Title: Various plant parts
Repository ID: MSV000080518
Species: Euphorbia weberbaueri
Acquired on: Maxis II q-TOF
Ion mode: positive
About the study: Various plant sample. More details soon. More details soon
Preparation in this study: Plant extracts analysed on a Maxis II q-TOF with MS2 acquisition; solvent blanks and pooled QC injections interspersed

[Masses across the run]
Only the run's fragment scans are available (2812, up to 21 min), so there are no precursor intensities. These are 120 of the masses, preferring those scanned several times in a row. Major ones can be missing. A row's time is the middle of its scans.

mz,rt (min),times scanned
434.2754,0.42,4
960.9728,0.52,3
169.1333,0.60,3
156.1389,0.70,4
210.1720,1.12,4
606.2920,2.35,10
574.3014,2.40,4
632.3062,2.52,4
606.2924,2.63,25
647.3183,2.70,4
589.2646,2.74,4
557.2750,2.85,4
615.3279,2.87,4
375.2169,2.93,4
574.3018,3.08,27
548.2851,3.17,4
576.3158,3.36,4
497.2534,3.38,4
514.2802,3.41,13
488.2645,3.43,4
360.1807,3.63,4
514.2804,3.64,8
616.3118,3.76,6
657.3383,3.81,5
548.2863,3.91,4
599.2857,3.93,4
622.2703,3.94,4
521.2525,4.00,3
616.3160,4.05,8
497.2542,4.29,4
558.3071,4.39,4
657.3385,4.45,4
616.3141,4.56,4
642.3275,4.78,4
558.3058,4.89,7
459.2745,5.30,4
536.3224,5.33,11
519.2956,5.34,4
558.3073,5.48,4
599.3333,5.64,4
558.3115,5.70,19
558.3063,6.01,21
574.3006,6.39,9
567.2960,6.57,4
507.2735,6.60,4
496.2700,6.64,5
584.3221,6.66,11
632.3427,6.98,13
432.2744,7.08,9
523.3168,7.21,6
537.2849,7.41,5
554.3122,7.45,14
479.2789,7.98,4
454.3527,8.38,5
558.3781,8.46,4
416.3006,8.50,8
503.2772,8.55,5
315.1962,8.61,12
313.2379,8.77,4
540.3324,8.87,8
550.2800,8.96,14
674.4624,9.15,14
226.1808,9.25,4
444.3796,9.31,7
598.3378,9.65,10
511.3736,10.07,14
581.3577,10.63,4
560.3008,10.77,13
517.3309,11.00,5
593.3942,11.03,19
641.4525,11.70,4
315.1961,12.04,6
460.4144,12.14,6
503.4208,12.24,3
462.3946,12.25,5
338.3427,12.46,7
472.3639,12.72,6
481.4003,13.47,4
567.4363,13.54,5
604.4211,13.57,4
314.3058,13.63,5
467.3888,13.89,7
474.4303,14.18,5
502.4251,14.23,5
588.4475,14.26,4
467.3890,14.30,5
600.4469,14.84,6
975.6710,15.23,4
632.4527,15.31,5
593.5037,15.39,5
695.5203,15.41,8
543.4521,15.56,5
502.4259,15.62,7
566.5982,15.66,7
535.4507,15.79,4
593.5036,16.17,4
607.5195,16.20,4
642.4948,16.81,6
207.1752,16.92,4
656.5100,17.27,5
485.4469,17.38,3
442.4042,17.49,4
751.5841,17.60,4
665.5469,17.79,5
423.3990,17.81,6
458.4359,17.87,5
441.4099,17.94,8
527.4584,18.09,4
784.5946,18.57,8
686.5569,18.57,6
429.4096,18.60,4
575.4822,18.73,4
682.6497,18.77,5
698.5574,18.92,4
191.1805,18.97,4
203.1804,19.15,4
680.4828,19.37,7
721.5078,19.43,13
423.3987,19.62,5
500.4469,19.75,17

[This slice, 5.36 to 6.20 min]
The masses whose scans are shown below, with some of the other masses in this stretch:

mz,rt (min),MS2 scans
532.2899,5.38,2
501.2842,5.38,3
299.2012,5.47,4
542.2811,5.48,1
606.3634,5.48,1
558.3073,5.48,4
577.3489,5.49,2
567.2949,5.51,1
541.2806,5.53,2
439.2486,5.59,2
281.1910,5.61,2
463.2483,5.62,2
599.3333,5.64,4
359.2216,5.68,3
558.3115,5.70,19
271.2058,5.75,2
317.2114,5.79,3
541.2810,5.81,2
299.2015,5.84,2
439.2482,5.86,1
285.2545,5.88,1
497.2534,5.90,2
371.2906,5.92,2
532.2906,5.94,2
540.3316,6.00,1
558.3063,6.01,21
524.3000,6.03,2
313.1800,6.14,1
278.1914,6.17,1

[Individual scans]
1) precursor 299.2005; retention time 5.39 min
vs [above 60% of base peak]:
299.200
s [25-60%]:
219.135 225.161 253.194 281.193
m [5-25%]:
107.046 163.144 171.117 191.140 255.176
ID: Ion formula probably C20H27O2+.

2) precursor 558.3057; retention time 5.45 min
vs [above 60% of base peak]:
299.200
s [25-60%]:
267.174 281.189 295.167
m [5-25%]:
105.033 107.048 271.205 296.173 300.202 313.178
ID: Composition C29H45NNaO8+; not identified further. Another ion of the same compound would help confirm this. Confidence 0.96.
Peak formulas, by exact mass: 105.033 = C7H5O+

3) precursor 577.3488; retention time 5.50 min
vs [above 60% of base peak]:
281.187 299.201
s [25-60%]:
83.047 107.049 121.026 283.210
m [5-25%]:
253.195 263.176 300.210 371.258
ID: Composition C31H49N2O8+; not identified further. Another ion of the same compound would help confirm this. Confidence 0.95.
Peak formulas, by exact mass: 299.201 = C20H27O2+; 253.195 = C19H25+; 107.049 = C7H7O+

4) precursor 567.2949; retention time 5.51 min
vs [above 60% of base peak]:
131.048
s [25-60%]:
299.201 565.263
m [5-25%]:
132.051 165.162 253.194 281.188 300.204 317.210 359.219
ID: Ion C33H43O8+, likely [M+H]+ of C33H42O8; structure open. Confidence 0.94.
Peak formulas, by exact mass: 359.219 = C22H31O4+; 317.210 = C20H29O3+; 299.201 = C20H27O2+; 281.188 = C20H25O+; 253.194 = C19H25+; 165.162 = C12H21+; 131.048 = C9H7O+

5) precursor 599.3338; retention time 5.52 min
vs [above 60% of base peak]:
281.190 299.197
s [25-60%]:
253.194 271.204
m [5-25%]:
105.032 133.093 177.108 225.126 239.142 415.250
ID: Ion formula probably C33H47N2O8+. Another ion of the same compound would help confirm this. Confidence 0.88.
Peak formulas, by exact mass: 415.250 = C25H35O5+; 281.190 = C20H25O+; 271.204 = C19H27O+; 253.194 = C19H25+; 239.142 = C17H19O+; 225.126 = C16H17O+; 105.032 = C7H5O+

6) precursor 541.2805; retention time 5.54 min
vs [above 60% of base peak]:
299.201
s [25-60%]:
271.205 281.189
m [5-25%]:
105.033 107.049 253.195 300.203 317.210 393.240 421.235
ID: Ion C31H41O8+, likely [M+H]+ of C31H40O8; structure open. Confidence 0.96.
Peak formulas, by exact mass: 421.235 = C27H33O4+; 393.240 = C26H33O3+; 317.210 = C20H29O3+; 299.201 = C20H27O2+; 281.189 = C20H25O+; 271.205 = C19H27O+; 253.195 = C19H25+; 107.049 = C7H7O+; 105.033 = C7H5O+

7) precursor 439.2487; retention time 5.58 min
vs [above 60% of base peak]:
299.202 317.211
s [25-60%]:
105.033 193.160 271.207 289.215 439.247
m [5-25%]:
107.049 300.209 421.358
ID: Ion C27H35O5+, likely [M+H]+ of C27H34O5; structure open. Confidence 0.83.
Peak formulas, by exact mass: 439.247 = C27H35O5+ precursor; 317.211 = C20H29O3+; 299.202 = C20H27O2+; 289.215 = C19H29O2+; 271.207 = C19H27O+; 193.160 = C13H21O+; 107.049 = C7H7O+; 105.033 = C7H5O+

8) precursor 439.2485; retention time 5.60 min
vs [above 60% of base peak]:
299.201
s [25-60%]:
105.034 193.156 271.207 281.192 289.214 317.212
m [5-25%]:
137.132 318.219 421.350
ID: Ion formula probably C27H35O5+. Confidence 0.84.
Peak formulas, by exact mass: 317.212 = C20H29O3+; 299.201 = C20H27O2+; 289.214 = C19H29O2+; 281.192 = C20H25O+; 271.207 = C19H27O+; 137.132 = C10H17+; 105.034 = C7H5O+

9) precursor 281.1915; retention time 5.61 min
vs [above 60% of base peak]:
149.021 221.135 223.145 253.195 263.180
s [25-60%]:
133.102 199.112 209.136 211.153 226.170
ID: Mass differences fit H2O to 263.180, CO to 253.195. No formula scored well. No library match.

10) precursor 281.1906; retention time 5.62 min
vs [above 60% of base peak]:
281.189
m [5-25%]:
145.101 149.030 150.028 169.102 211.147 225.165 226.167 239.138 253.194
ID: Ion formula probably C20H25O+. Possibly formed in the source.

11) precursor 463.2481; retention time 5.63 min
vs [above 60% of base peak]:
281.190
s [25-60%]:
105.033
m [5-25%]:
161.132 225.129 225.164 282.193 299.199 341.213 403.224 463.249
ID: Composition C29H35O5+; not identified further. Confidence 0.94.
Peak formulas, by exact mass: 463.249 = C29H35O5+ precursor; 403.224 = C27H31O3+ (loss of C2H4O2); 341.213 = C22H29O3+; 299.199 = C20H27O2+; 281.190 = C20H25O+; 225.164 = C17H21+; 225.129 = C16H17O+; 161.132 = C12H17+; 105.033 = C7H5O+

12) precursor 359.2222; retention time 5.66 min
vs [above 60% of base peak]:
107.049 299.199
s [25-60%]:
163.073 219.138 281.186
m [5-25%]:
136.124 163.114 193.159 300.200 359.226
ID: Ion formula probably C22H31O4+. Confidence 0.84.
Peak formulas, by exact mass: 299.199 = C20H27O2+ (loss of C2H4O2); 281.186 = C20H25O+ (loss of C2H6O3); 219.138 = C14H19O2+; 193.159 = C13H21O+; 163.073 = C10H11O2+; 107.049 = C7H7O+
Candidates, with the chance of each: CC(=O)OC1(C(C)=O)CCC2C3CCC4=CC(=O)CCC4C3CCC21C as [M+H]+, p=14%; C=C1C(=O)C23C(O)CC4C(C)(C)CCC(OC(C)=O)C4(C)C2CCC1C3O as [M+H-H2O]+, p=3%; something else, p=83%

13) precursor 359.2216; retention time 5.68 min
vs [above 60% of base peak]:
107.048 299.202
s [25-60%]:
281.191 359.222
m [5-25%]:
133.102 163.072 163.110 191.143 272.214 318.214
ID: Ion formula probably C22H31O4+. Confidence 0.85.
Peak formulas, by exact mass: 359.222 = C22H31O4+ precursor; 299.202 = C20H27O2+ (loss of C2H4O2); 281.191 = C20H25O+ (loss of C2H6O3); 191.143 = C13H19O+; 163.110 = C11H15O+; 133.102 = C10H13+; 107.048 = C7H7O+

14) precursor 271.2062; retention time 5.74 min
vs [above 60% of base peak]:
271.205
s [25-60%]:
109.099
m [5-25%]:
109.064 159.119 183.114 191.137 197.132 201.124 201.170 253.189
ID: Ion formula probably C19H27O+.

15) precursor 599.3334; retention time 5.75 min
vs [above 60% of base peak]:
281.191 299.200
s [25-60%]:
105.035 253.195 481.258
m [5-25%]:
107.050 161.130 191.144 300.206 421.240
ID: Ion formula probably C33H47N2O8+. Another ion of the same compound would help confirm this. Confidence 0.86.
Peak formulas, by exact mass: 299.200 = C20H27O2+; 281.191 = C20H25O+; 253.195 = C19H25+; 191.144 = C13H19O+; 161.130 = C7H17N2O2+; 107.050 = C7H7O+; 105.035 = C7H5O+

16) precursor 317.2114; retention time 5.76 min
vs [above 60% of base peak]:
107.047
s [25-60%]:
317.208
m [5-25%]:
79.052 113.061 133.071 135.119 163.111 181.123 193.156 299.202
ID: Ion formula probably C20H29O3+. Confidence 0.60.
Peak formulas, by exact mass: 317.208 = C20H29O3+ precursor; 299.202 = C20H27O2+ (loss of H2O); 193.156 = C13H21O+; 181.123 = C11H17O2+; 163.111 = C11H15O+; 113.061 = C6H9O2+; 107.047 = C7H7O+; 79.052 = C6H7+

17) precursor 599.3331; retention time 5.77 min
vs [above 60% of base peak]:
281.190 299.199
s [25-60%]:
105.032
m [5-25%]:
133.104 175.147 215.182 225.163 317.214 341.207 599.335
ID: Ion formula probably C33H47N2O8+. Another ion of the same compound would help confirm this. Confidence 0.88.
Peak formulas, by exact mass: 599.335 = C33H47N2O8+ precursor; 281.190 = C20H25O+; 225.163 = C17H21+; 175.147 = C13H19+; 105.032 = C7H5O+

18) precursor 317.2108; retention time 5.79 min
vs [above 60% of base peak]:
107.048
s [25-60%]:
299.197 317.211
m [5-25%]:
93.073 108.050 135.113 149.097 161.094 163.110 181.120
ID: Ion formula probably C20H29O3+. Confidence 0.84.
Peak formulas, by exact mass: 317.211 = C20H29O3+ precursor; 299.197 = C20H27O2+ (loss of H2O); 181.120 = C11H17O2+; 163.110 = C11H15O+; 161.094 = C11H13O+; 149.097 = C10H13O+; 107.048 = C7H7O+

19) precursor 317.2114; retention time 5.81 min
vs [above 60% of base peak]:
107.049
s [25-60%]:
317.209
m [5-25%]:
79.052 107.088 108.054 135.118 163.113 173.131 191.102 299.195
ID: Ion C20H29O3+, likely [M+H]+ of C20H28O3; structure open. Confidence 0.82.
Peak formulas, by exact mass: 317.209 = C20H29O3+ precursor; 173.131 = C13H17+; 163.113 = C11H15O+; 135.118 = C10H15+; 107.049 = C7H7O+; 79.052 = C6H7+

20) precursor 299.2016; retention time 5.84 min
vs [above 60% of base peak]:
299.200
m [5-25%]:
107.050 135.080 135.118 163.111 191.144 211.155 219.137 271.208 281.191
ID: Composition C20H27O2+; not identified further. This scan alone may not settle the call. Confidence 0.94.
Peak formulas, by exact mass: 299.200 = C20H27O2+ precursor; 281.191 = C20H25O+ (loss of H2O); 271.208 = C19H27O+ (loss of CO); 219.137 = C14H19O2+ (loss of C6H8); 191.144 = C13H19O+; 163.111 = C11H15O+; 135.118 = C10H15+; 135.080 = C9H11O+; 107.050 = C7H7O+

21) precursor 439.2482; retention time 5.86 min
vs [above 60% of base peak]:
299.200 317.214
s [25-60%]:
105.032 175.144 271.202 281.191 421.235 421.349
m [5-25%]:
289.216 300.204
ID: Composition C27H35O5+; not identified further. Confidence 0.97.
Peak formulas, by exact mass: 421.235 = C27H33O4+ (loss of H2O); 299.200 = C20H27O2+; 289.216 = C19H29O2+; 281.191 = C20H25O+; 271.202 = C19H27O+; 105.032 = C7H5O+

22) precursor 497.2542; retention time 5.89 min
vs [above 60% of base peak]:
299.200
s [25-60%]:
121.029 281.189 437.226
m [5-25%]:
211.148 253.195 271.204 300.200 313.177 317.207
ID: Ion formula probably C29H37O7+. Confidence 0.72.
Peak formulas, by exact mass: 437.226 = C27H33O5+ (loss of C2H4O2); 317.207 = C20H29O3+; 313.177 = C20H25O3+; 299.200 = C20H27O2+; 281.189 = C20H25O+; 271.204 = C19H27O+; 253.195 = C19H25+; 211.148 = C16H19+; 121.029 = C7H5O2+

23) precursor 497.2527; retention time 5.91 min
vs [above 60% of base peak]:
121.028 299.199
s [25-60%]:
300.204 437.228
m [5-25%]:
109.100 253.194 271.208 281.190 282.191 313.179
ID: Ion formula probably C29H37O7+. Confidence 0.72.
Peak formulas, by exact mass: 437.228 = C27H33O5+ (loss of C2H4O2); 313.179 = C20H25O3+; 299.199 = C20H27O2+; 281.190 = C20H25O+; 271.208 = C19H27O+; 253.194 = C19H25+; 121.028 = C7H5O2+; 109.100 = C8H13+

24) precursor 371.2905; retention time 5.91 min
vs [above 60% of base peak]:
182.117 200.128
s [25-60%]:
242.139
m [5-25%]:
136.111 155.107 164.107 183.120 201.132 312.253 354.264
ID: Composition C20H39N2O4+; not identified further. Confidence 1.00.
Peak formulas, by exact mass: 354.264 = C20H36NO4+ (loss of NH3); 312.253 = C18H34NO3+ (loss of C2H5NO); 242.139 = C12H20NO4+; 200.128 = C10H18NO3+; 182.117 = C10H16NO2+; 164.107 = C10H14NO+; 155.107 = C9H15O2+; 136.111 = C9H14N+

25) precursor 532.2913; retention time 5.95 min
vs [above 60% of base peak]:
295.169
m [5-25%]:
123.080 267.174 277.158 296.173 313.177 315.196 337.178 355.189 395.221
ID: Ion C29H42NO8+, likely [M+NH4]+ of C29H38O8; structure open. This scan alone may not settle the call. Confidence 0.87.
Peak formulas, by exact mass: 395.221 = C25H31O4+; 355.189 = C22H27O4+; 337.178 = C22H25O3+; 315.196 = C20H27O3+; 313.177 = C20H25O3+; 295.169 = C20H23O2+; 277.158 = C20H21O+; 267.174 = C19H23O+; 123.080 = C8H11O+

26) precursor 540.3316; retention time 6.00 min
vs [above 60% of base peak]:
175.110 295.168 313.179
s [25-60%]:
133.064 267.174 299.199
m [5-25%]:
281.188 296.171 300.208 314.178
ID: Ion formula probably C30H47NNaO6+. Another ion of the same compound would help confirm this. Confidence 0.59.
Peak formulas, by exact mass: 314.178 = C19H24NO3+; 133.064 = C9H9O+

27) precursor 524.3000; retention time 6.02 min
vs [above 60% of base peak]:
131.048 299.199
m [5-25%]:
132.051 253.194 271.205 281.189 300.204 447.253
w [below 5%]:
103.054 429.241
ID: Tentatively C=C1CCC2C(C=C(C)C(=O)C3(OC(C)=O)CC(C)C(OC(=O)C=Cc4ccccc4)C3C1O)C2(C)C or a related isomer (C31H38O6, [M+NH4]+). Confidence 0.50.
Peak formulas, by exact mass: 447.253 = C29H35O4+ (loss of C2H7NO2); 429.241 = C29H33O3+; 299.199 = C20H27O2+; 281.189 = C20H25O+; 271.205 = C19H27O+; 253.194 = C19H25+; 131.048 = C9H7O+; 103.054 = C8H7+

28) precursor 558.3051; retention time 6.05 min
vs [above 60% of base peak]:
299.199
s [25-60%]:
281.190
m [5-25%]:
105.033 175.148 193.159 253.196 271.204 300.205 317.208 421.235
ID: Ion C31H44NO8+, likely [M+NH4]+ of C31H40O8; structure open. Confidence 0.91.
Peak formulas, by exact mass: 421.235 = C27H33O4+; 317.208 = C20H29O3+; 299.199 = C20H27O2+; 281.190 = C20H25O+; 271.204 = C19H27O+; 253.196 = C19H25+; 193.159 = C13H21O+; 175.148 = C13H19+; 105.033 = C7H5O+

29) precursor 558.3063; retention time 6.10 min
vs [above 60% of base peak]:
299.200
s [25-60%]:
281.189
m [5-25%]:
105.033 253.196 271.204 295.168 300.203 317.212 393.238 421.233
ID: Ion C31H44NO8+, likely [M+NH4]+ of C31H40O8; structure open. Confidence 0.89.
Peak formulas, by exact mass: 421.233 = C27H33O4+; 393.238 = C26H33O3+; 317.212 = C20H29O3+; 299.200 = C20H27O2+; 295.168 = C20H23O2+; 281.189 = C20H25O+; 271.204 = C19H27O+; 253.196 = C19H25+; 105.033 = C7H5O+

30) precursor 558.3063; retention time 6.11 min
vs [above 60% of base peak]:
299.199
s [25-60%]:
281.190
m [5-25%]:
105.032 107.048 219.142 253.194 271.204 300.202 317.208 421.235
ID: Ion C31H44NO8+, likely [M+NH4]+ of C31H40O8; structure open. Confidence 0.90.
Peak formulas, by exact mass: 421.235 = C27H33O4+; 317.208 = C20H29O3+; 299.199 = C20H27O2+; 281.190 = C20H25O+; 271.204 = C19H27O+; 253.194 = C19H25+; 107.048 = C7H7O+; 105.032 = C7H5O+

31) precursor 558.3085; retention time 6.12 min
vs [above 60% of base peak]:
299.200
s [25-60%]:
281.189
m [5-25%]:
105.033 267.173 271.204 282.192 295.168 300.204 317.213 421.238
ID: Ion C31H44NO8+, likely [M+NH4]+ of C31H40O8; structure open. Confidence 0.89.
Peak formulas, by exact mass: 421.238 = C27H33O4+; 317.213 = C20H29O3+; 299.200 = C20H27O2+; 295.168 = C20H23O2+; 281.189 = C20H25O+; 271.204 = C19H27O+; 267.173 = C19H23O+; 105.033 = C7H5O+

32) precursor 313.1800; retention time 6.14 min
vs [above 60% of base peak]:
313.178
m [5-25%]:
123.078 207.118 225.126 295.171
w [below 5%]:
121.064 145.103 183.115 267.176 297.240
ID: Composition C20H25O3+; not identified further. Confidence 0.97.
Peak formulas, by exact mass: 313.178 = C20H25O3+ precursor; 295.171 = C20H23O2+ (loss of H2O); 267.176 = C19H23O+ (loss of CH2O2); 225.126 = C16H17O+ (loss of C4H8O2); 207.118 = C16H15+; 183.115 = C14H15+; 121.064 = C8H9O+

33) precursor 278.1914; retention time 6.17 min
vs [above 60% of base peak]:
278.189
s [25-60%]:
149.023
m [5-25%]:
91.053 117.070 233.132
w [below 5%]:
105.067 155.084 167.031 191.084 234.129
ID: Composition C20H24N+; not identified further. Confidence 1.00.
Peak formulas, by exact mass: 278.189 = C20H24N+ precursor; 234.129 = C17H16N+ (loss of C3H8); 233.132 = C18H17+ (loss of C2H7N); 191.084 = C15H11+ (loss of C5H13N); 155.084 = C12H11+; 117.070 = C9H9+; 91.053 = C7H7+

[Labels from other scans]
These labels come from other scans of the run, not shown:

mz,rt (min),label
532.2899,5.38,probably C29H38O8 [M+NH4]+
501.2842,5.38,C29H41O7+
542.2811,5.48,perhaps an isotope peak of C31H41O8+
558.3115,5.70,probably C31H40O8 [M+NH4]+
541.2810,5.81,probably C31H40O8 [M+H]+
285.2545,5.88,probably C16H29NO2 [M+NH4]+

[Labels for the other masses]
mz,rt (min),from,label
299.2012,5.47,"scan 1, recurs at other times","tentatively C20H27O2+ (perhaps background, or a peak's tail)"
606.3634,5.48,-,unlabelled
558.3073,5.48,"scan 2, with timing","probably C29H45NNaO8+, though it may just be [M+NH4]+ of the molecule that gives 541.2806 (C31H40O8)"
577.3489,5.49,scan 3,probably C31H49N2O8+
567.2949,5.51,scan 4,probably C33H42O8 [M+H]+
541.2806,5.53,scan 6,probably C31H40O8 [M+H]+
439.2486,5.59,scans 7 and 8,probably C27H34O5 [M+H]+
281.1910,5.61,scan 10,tentatively C20H25O+
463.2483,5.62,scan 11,C29H35O5+
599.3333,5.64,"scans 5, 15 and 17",tentatively C33H47N2O8+
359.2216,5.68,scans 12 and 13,tentatively C22H31O4+
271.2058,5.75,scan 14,tentatively C19H27O+
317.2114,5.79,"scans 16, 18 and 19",probably C20H28O3 [M+H]+
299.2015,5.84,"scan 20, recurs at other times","probably C20H27O2+ (perhaps background, or a peak's tail)"
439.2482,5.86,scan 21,C27H35O5+
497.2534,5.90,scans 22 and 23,tentatively C29H37O7+
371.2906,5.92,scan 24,C20H39N2O4+
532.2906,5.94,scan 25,probably C29H38O8 [M+NH4]+
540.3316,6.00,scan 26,tentatively C30H47NNaO6+
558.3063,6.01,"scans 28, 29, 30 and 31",probably C31H40O8 [M+NH4]+
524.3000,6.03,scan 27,"tentatively C=C1CCC2C(C=C(C)C(=O)C3(OC(C)=O)CC(C)C(OC(=O)C=Cc4ccccc4)C3C1O)C2(C)C or an isomer, C31H38O6 [M+NH4]+"
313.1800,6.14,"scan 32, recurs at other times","C20H25O3+ (perhaps background, or a peak's tail)"
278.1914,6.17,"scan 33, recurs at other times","C20H24N+ (perhaps background, or a peak's tail)"